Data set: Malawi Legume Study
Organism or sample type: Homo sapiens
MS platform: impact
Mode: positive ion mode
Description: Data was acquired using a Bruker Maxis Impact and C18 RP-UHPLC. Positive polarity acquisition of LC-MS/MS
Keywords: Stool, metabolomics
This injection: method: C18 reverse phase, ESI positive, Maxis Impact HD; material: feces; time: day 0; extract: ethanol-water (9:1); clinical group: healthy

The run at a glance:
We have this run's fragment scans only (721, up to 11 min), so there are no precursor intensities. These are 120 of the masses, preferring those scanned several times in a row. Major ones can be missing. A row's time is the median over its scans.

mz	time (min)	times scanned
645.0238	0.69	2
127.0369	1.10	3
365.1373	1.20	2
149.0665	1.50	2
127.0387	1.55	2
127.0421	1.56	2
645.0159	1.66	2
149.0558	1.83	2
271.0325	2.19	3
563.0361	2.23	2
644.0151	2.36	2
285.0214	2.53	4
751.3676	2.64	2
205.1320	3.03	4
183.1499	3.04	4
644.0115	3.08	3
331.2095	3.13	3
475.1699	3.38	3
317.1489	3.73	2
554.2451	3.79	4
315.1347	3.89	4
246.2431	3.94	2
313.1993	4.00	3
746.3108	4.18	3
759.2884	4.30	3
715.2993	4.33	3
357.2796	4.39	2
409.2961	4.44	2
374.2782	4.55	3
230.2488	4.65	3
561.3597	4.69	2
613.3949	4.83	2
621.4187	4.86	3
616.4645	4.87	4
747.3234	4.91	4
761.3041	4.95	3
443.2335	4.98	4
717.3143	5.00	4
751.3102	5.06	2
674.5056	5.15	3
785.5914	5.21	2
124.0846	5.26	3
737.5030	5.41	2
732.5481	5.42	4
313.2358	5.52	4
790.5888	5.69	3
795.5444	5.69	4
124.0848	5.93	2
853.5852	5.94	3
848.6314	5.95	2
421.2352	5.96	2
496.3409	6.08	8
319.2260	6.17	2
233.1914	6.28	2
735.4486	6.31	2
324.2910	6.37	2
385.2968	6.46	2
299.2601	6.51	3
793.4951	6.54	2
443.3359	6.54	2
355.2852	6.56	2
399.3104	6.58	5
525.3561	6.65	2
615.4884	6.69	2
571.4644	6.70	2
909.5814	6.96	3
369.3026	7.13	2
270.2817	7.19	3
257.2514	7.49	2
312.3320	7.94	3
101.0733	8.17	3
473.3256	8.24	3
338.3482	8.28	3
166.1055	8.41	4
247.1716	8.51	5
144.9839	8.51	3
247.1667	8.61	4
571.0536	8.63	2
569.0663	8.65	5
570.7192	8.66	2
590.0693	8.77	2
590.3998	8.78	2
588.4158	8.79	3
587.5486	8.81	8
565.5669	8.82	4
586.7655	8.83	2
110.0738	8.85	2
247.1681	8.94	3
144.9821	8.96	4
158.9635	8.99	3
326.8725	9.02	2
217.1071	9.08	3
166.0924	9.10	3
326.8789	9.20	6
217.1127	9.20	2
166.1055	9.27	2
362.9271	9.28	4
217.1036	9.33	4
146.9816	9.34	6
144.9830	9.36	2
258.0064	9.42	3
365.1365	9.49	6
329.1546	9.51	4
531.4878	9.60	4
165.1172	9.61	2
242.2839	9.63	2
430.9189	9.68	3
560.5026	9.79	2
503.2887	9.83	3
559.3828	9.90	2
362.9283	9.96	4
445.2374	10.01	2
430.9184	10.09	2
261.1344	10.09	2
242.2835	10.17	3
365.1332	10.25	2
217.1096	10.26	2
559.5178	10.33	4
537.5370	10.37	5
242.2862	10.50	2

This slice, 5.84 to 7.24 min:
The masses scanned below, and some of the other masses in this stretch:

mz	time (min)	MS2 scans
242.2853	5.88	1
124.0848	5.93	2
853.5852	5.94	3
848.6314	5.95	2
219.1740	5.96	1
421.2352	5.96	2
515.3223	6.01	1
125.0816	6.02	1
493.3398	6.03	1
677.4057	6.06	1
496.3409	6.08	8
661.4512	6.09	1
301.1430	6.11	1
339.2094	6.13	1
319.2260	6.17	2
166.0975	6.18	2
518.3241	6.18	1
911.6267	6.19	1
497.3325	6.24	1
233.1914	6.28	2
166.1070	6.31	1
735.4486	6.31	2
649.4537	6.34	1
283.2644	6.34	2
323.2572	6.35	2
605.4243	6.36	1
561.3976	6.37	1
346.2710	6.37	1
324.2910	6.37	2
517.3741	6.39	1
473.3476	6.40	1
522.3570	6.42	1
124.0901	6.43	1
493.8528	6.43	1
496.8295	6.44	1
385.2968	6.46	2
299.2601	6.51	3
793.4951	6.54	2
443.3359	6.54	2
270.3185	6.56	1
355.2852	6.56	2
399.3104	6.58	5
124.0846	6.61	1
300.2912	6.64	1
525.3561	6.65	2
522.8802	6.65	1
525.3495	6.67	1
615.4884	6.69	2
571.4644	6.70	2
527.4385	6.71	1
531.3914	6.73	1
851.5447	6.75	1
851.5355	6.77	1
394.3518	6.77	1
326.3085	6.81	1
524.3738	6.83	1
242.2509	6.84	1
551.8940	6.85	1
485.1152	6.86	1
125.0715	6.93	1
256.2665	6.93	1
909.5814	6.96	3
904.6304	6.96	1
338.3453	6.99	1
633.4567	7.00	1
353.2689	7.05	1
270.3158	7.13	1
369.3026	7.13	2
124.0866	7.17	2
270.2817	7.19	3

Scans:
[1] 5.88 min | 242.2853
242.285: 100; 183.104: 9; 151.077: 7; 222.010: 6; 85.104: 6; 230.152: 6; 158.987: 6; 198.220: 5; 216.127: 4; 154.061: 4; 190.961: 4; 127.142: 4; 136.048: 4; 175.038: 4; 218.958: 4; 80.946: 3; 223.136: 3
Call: Best ion formula, uncertain: C16H36N+. This scan alone may not settle the call.

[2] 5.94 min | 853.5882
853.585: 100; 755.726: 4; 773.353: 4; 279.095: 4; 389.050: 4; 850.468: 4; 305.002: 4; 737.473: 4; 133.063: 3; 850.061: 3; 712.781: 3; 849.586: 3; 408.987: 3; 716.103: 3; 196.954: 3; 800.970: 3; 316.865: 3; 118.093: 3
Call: Composition C42H86NaO15+; not identified further. Another ion of the same compound would help confirm this.

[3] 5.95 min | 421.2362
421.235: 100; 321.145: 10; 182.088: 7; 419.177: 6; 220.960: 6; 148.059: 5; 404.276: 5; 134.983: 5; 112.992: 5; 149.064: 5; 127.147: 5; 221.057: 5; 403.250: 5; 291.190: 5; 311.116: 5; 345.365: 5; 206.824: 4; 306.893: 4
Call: Composition C18H39NaO7P+; not identified further. This scan alone may not settle the call.

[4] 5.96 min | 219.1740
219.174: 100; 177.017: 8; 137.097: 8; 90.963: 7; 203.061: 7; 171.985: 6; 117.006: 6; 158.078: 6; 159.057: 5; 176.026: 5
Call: Best ion formula, uncertain: C15H23O+. This scan alone may not settle the call.

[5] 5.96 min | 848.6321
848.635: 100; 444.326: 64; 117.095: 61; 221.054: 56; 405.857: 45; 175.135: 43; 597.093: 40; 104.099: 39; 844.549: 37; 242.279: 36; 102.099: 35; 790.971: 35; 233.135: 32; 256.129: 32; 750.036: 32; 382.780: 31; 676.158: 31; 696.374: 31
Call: Best ion formula, uncertain: C42H90NO15+. Another ion of the same compound would help confirm this. Some main peaks are unassigned, so the spectrum may be mixed.

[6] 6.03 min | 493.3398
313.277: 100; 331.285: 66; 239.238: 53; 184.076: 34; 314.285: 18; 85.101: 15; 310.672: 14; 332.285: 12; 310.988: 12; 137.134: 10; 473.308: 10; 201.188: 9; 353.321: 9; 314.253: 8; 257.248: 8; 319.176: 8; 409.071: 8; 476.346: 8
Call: Neutral losses: C6H10O5 to 331.285, C6H12O6 to 313.277. Fragments with one fitting formula: 85.101 C6H13+. No confident formula. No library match.

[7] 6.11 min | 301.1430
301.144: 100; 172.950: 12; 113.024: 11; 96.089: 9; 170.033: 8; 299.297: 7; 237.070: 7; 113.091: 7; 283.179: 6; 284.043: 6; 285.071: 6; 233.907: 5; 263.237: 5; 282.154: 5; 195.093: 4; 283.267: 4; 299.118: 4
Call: Best ion formula, uncertain: C16H22NaO4+. This scan alone may not settle the call.

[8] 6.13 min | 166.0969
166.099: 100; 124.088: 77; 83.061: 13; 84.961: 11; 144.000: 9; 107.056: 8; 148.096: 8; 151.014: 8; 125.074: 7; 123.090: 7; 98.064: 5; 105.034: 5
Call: Fragments with one fitting formula: 83.061 C4H7N2+. Candidate ion formulas, none certain: C8H12N3O+, score 0.14. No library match.

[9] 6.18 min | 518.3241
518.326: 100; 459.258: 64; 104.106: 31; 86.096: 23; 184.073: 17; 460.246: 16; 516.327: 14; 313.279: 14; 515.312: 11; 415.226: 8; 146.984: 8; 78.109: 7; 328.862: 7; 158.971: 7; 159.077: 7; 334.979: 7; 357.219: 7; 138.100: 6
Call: Best ion formula, uncertain: C24H50NNaO7P+.

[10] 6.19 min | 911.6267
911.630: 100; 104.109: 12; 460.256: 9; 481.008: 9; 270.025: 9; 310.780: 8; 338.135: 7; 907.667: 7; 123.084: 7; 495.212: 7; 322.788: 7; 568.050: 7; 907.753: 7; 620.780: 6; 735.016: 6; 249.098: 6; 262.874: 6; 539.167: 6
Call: Composition C45H92NaO16+; not identified further. Another ion of the same compound would help confirm this.

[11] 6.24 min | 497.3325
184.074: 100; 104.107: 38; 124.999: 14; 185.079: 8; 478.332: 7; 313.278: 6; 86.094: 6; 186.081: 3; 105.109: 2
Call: Best ion formula, uncertain: C23H50N2O7P+. Another ion of the same compound would help confirm this. Estimated probability 0.53.
Peaks: 104.107 C5H14NO+

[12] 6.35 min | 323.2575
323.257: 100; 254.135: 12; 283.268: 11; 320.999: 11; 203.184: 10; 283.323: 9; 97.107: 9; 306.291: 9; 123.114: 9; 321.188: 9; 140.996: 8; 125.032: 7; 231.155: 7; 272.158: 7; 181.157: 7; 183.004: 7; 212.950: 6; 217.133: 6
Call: Best ion formula, uncertain: C20H35O3+. This scan alone may not settle the call.

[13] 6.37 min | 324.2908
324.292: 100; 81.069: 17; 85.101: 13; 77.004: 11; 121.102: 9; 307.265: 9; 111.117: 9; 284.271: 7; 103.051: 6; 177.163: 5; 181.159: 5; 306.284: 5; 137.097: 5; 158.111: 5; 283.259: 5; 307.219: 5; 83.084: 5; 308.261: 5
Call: Tentatively cyanomethyl octadecanoate, CCCCCCCCCCCCCCCCCC(=O)OCC#N or a related isomer (C20H37NO2, [M+H]+).

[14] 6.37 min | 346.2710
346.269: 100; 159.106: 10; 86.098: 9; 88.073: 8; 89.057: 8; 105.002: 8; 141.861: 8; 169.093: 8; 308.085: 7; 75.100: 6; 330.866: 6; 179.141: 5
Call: Appears at about the same time as scan 13, and the two masses fit one molecule, C20H37NO2, as [M+H]+ there and [M+Na]+ here. The ion is then C20H37NNaO2+.

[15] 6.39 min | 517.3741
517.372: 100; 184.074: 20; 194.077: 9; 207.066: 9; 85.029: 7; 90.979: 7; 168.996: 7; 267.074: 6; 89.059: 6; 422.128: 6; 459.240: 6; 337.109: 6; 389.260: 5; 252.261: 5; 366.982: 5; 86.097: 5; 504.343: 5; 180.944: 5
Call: Fragments with one fitting formula: 89.059 C4H9O2+, 86.097 C5H12N+, 85.029 C4H5O2+. Commonly read as 89.059 (polyethylene glycol unit), though other structures fit. No confident formula. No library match.

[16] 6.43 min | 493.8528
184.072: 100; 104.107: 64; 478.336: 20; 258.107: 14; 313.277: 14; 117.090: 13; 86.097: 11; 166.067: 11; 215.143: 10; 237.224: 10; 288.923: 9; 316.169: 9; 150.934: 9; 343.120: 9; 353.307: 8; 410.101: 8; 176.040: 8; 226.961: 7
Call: Fragments with one fitting formula: 104.107 C5H14NO+, 86.097 C5H12N+. Commonly read as 104.107 (choline), though other structures fit. No confident formula. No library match.

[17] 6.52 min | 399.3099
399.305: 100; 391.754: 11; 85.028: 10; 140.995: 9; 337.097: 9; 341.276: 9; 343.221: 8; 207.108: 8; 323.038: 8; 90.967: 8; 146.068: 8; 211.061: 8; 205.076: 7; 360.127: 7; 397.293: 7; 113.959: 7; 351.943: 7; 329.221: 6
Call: Best ion formula, uncertain: C21H44NaO5+. Another ion of the same compound would help confirm this.

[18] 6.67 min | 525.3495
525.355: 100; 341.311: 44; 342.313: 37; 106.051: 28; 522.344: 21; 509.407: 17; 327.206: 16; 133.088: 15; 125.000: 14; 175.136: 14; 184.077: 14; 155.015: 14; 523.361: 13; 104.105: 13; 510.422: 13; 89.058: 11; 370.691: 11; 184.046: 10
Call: Fragments with one fitting formula: 106.051 C3H8NO3+. No confident formula. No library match.

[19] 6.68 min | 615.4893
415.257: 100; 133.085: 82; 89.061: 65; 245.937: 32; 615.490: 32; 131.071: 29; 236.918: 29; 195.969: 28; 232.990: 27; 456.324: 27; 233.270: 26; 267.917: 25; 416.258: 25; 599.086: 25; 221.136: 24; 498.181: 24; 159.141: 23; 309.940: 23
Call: Fragments with one fitting formula: 89.061 C4H9O2+. Commonly read as 89.061 (polyethylene glycol unit), though other structures fit. No confident formula. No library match.

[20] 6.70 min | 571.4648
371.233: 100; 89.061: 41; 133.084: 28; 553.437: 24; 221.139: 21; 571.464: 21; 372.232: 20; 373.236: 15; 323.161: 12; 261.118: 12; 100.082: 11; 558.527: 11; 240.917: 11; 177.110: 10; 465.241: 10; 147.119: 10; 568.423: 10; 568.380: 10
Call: Fragments with one fitting formula: 89.061 C4H9O2+. Commonly read as 89.061 (polyethylene glycol unit), though other structures fit. No confident formula. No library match.

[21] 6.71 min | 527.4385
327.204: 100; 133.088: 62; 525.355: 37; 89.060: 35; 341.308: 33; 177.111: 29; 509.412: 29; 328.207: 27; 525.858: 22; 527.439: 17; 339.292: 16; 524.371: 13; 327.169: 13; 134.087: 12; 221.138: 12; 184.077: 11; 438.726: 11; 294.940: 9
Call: Fragments with one fitting formula: 89.060 C4H9O2+. Commonly read as 89.060 (polyethylene glycol unit), though other structures fit. No confident formula. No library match.

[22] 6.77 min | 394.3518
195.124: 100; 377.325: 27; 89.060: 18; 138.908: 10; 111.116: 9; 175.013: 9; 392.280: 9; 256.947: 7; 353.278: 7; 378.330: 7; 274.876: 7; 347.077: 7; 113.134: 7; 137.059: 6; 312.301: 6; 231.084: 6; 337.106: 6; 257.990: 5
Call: Likely formula C21H44O5 ([M+NH4]+, ion C21H48NO5+). This scan alone may not settle the call. Estimated probability 0.83.
Peaks: 113.134 C8H17+ | 195.124 C8H19O5+ | 377.325 C21H45O5+ (loss of NH3)
Structure candidates for C21H44O5 [M+NH4]+, most likely first: 2-[2-[2-(2-tridecoxyethoxy)ethoxy]ethoxy]ethanol, CCCCCCCCCCCCCOCCOCCOCCOCCO, p=21% | not listed, p=79%

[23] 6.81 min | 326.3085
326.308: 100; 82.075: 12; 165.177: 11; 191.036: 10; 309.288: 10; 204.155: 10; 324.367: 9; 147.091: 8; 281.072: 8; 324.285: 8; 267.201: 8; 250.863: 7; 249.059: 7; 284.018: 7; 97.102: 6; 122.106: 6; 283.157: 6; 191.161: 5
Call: Composition C20H40NO2+; not identified further. This scan alone may not settle the call.

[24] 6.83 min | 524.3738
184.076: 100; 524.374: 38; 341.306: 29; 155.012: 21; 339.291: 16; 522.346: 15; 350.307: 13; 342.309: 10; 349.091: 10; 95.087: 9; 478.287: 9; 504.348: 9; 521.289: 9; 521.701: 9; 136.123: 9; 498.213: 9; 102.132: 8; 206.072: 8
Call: Best ion formula, uncertain: C26H55NO7P+. Estimated probability 0.77.
Peaks: 184.076 C12H10NO+ | 339.291 C21H39O3+ | 341.306 C21H41O3+ | 524.374 C26H55NO7P+ (precursor)

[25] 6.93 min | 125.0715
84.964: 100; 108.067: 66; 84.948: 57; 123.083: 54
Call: Best ion formula, uncertain: C6H9N2O+. May be an in-source fragment.

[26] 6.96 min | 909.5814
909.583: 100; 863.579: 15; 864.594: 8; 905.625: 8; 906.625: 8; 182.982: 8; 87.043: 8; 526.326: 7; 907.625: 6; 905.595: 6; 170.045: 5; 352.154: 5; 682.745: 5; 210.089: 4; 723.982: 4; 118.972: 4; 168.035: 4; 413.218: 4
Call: Neutral losses: CH2O2 to 863.579. Fragments with one fitting formula: 87.043 C4H7O2+. No confident formula. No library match.

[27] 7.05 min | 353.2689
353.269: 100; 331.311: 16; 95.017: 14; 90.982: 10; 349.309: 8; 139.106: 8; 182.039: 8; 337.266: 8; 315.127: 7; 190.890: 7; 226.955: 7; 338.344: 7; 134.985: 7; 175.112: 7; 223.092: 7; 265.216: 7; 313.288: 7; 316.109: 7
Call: Best ion formula, uncertain: C21H37O4+. This scan alone may not settle the call.

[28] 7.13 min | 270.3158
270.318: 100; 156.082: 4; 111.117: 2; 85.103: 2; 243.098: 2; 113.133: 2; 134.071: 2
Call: Composition C18H40N+; not identified further.

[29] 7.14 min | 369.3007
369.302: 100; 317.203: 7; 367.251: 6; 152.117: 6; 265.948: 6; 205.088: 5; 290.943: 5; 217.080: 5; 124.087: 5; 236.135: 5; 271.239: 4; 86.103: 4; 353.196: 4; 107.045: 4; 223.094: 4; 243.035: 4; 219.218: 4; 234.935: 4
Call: Best ion formula, uncertain: C22H41O4+. This scan alone may not settle the call.

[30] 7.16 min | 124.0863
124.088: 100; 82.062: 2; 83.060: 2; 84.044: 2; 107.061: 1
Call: Composition C6H10N3+; not identified further. This scan alone may not settle the call.

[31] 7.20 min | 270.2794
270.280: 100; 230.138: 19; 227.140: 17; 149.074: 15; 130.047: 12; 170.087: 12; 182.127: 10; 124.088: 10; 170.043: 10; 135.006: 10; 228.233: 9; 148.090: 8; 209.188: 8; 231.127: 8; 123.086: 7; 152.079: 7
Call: Best ion formula, uncertain: C17H36NO+. This scan alone may not settle the call.

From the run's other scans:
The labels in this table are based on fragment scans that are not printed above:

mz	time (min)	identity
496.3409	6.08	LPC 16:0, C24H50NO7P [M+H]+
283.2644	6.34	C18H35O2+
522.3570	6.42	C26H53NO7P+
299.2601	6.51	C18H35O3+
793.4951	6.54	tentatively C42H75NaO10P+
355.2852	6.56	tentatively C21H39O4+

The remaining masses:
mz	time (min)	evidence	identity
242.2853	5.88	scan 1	tentatively C16H36N+
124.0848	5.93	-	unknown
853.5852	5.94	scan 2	probably C42H86NaO15+
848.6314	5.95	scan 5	tentatively C42H90NO15+ (the spectrum may be mixed)
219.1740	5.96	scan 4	tentatively C15H23O+
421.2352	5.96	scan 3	probably C18H39NaO7P+
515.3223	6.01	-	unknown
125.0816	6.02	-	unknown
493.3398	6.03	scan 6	unknown
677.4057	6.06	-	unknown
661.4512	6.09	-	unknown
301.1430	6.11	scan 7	tentatively C16H22NaO4+
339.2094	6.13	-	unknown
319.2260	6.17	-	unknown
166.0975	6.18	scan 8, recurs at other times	unknown (perhaps background, or a peak's tail)
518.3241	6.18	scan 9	tentatively C24H50NNaO7P+
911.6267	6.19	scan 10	probably C45H92NaO16+
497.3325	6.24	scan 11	tentatively C23H50N2O7P+
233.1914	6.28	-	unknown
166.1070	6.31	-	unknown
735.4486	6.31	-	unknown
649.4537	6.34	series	likely an ethoxylated polymer, one of a series 44.026 Da apart in neutral mass
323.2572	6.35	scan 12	tentatively C20H35O3+
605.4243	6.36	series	likely an ethoxylated polymer, one of a series 44.026 Da apart in neutral mass
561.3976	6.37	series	likely an ethoxylated polymer, one of a series 44.026 Da apart in neutral mass
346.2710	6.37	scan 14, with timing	probably [M+Na]+ of the molecule that gives 324.2910 (tentatively cyanomethyl octadecanoate or an isomer)
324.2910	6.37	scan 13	tentatively cyanomethyl octadecanoate or an isomer, C20H37NO2 [M+H]+
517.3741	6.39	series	likely an ethoxylated polymer, one of a series 44.026 Da apart in neutral mass
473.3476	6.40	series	likely an ethoxylated polymer, one of a series 44.026 Da apart in neutral mass
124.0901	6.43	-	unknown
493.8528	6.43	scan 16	unknown
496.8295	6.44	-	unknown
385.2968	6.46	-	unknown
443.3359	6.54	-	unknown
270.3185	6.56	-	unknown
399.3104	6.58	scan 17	tentatively C21H44NaO5+
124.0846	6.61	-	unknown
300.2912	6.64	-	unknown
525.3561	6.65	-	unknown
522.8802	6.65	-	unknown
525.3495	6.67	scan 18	unknown
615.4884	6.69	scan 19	unknown
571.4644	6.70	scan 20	unknown
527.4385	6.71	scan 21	unknown
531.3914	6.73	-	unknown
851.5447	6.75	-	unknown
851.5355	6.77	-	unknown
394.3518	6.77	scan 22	probably C21H44O5 [M+NH4]+
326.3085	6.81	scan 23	probably C20H40NO2+
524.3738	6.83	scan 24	tentatively C26H55NO7P+
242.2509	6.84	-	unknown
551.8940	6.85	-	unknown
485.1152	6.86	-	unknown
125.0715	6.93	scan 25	tentatively C6H9N2O+
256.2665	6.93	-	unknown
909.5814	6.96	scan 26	unknown
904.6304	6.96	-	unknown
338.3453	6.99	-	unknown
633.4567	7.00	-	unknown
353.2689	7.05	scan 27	tentatively C21H37O4+
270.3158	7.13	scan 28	probably C18H40N+
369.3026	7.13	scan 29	tentatively C22H41O4+
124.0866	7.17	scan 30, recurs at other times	probably C6H10N3+ (perhaps background, or a peak's tail)
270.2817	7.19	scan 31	tentatively C17H36NO+

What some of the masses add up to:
- At 6.37 min, 2 masses probably come from one molecule, tentatively cyanomethyl octadecanoate or an isomer (C20H37NO2): 324.2910 [M+H]+ and 346.2710 [M+Na]+.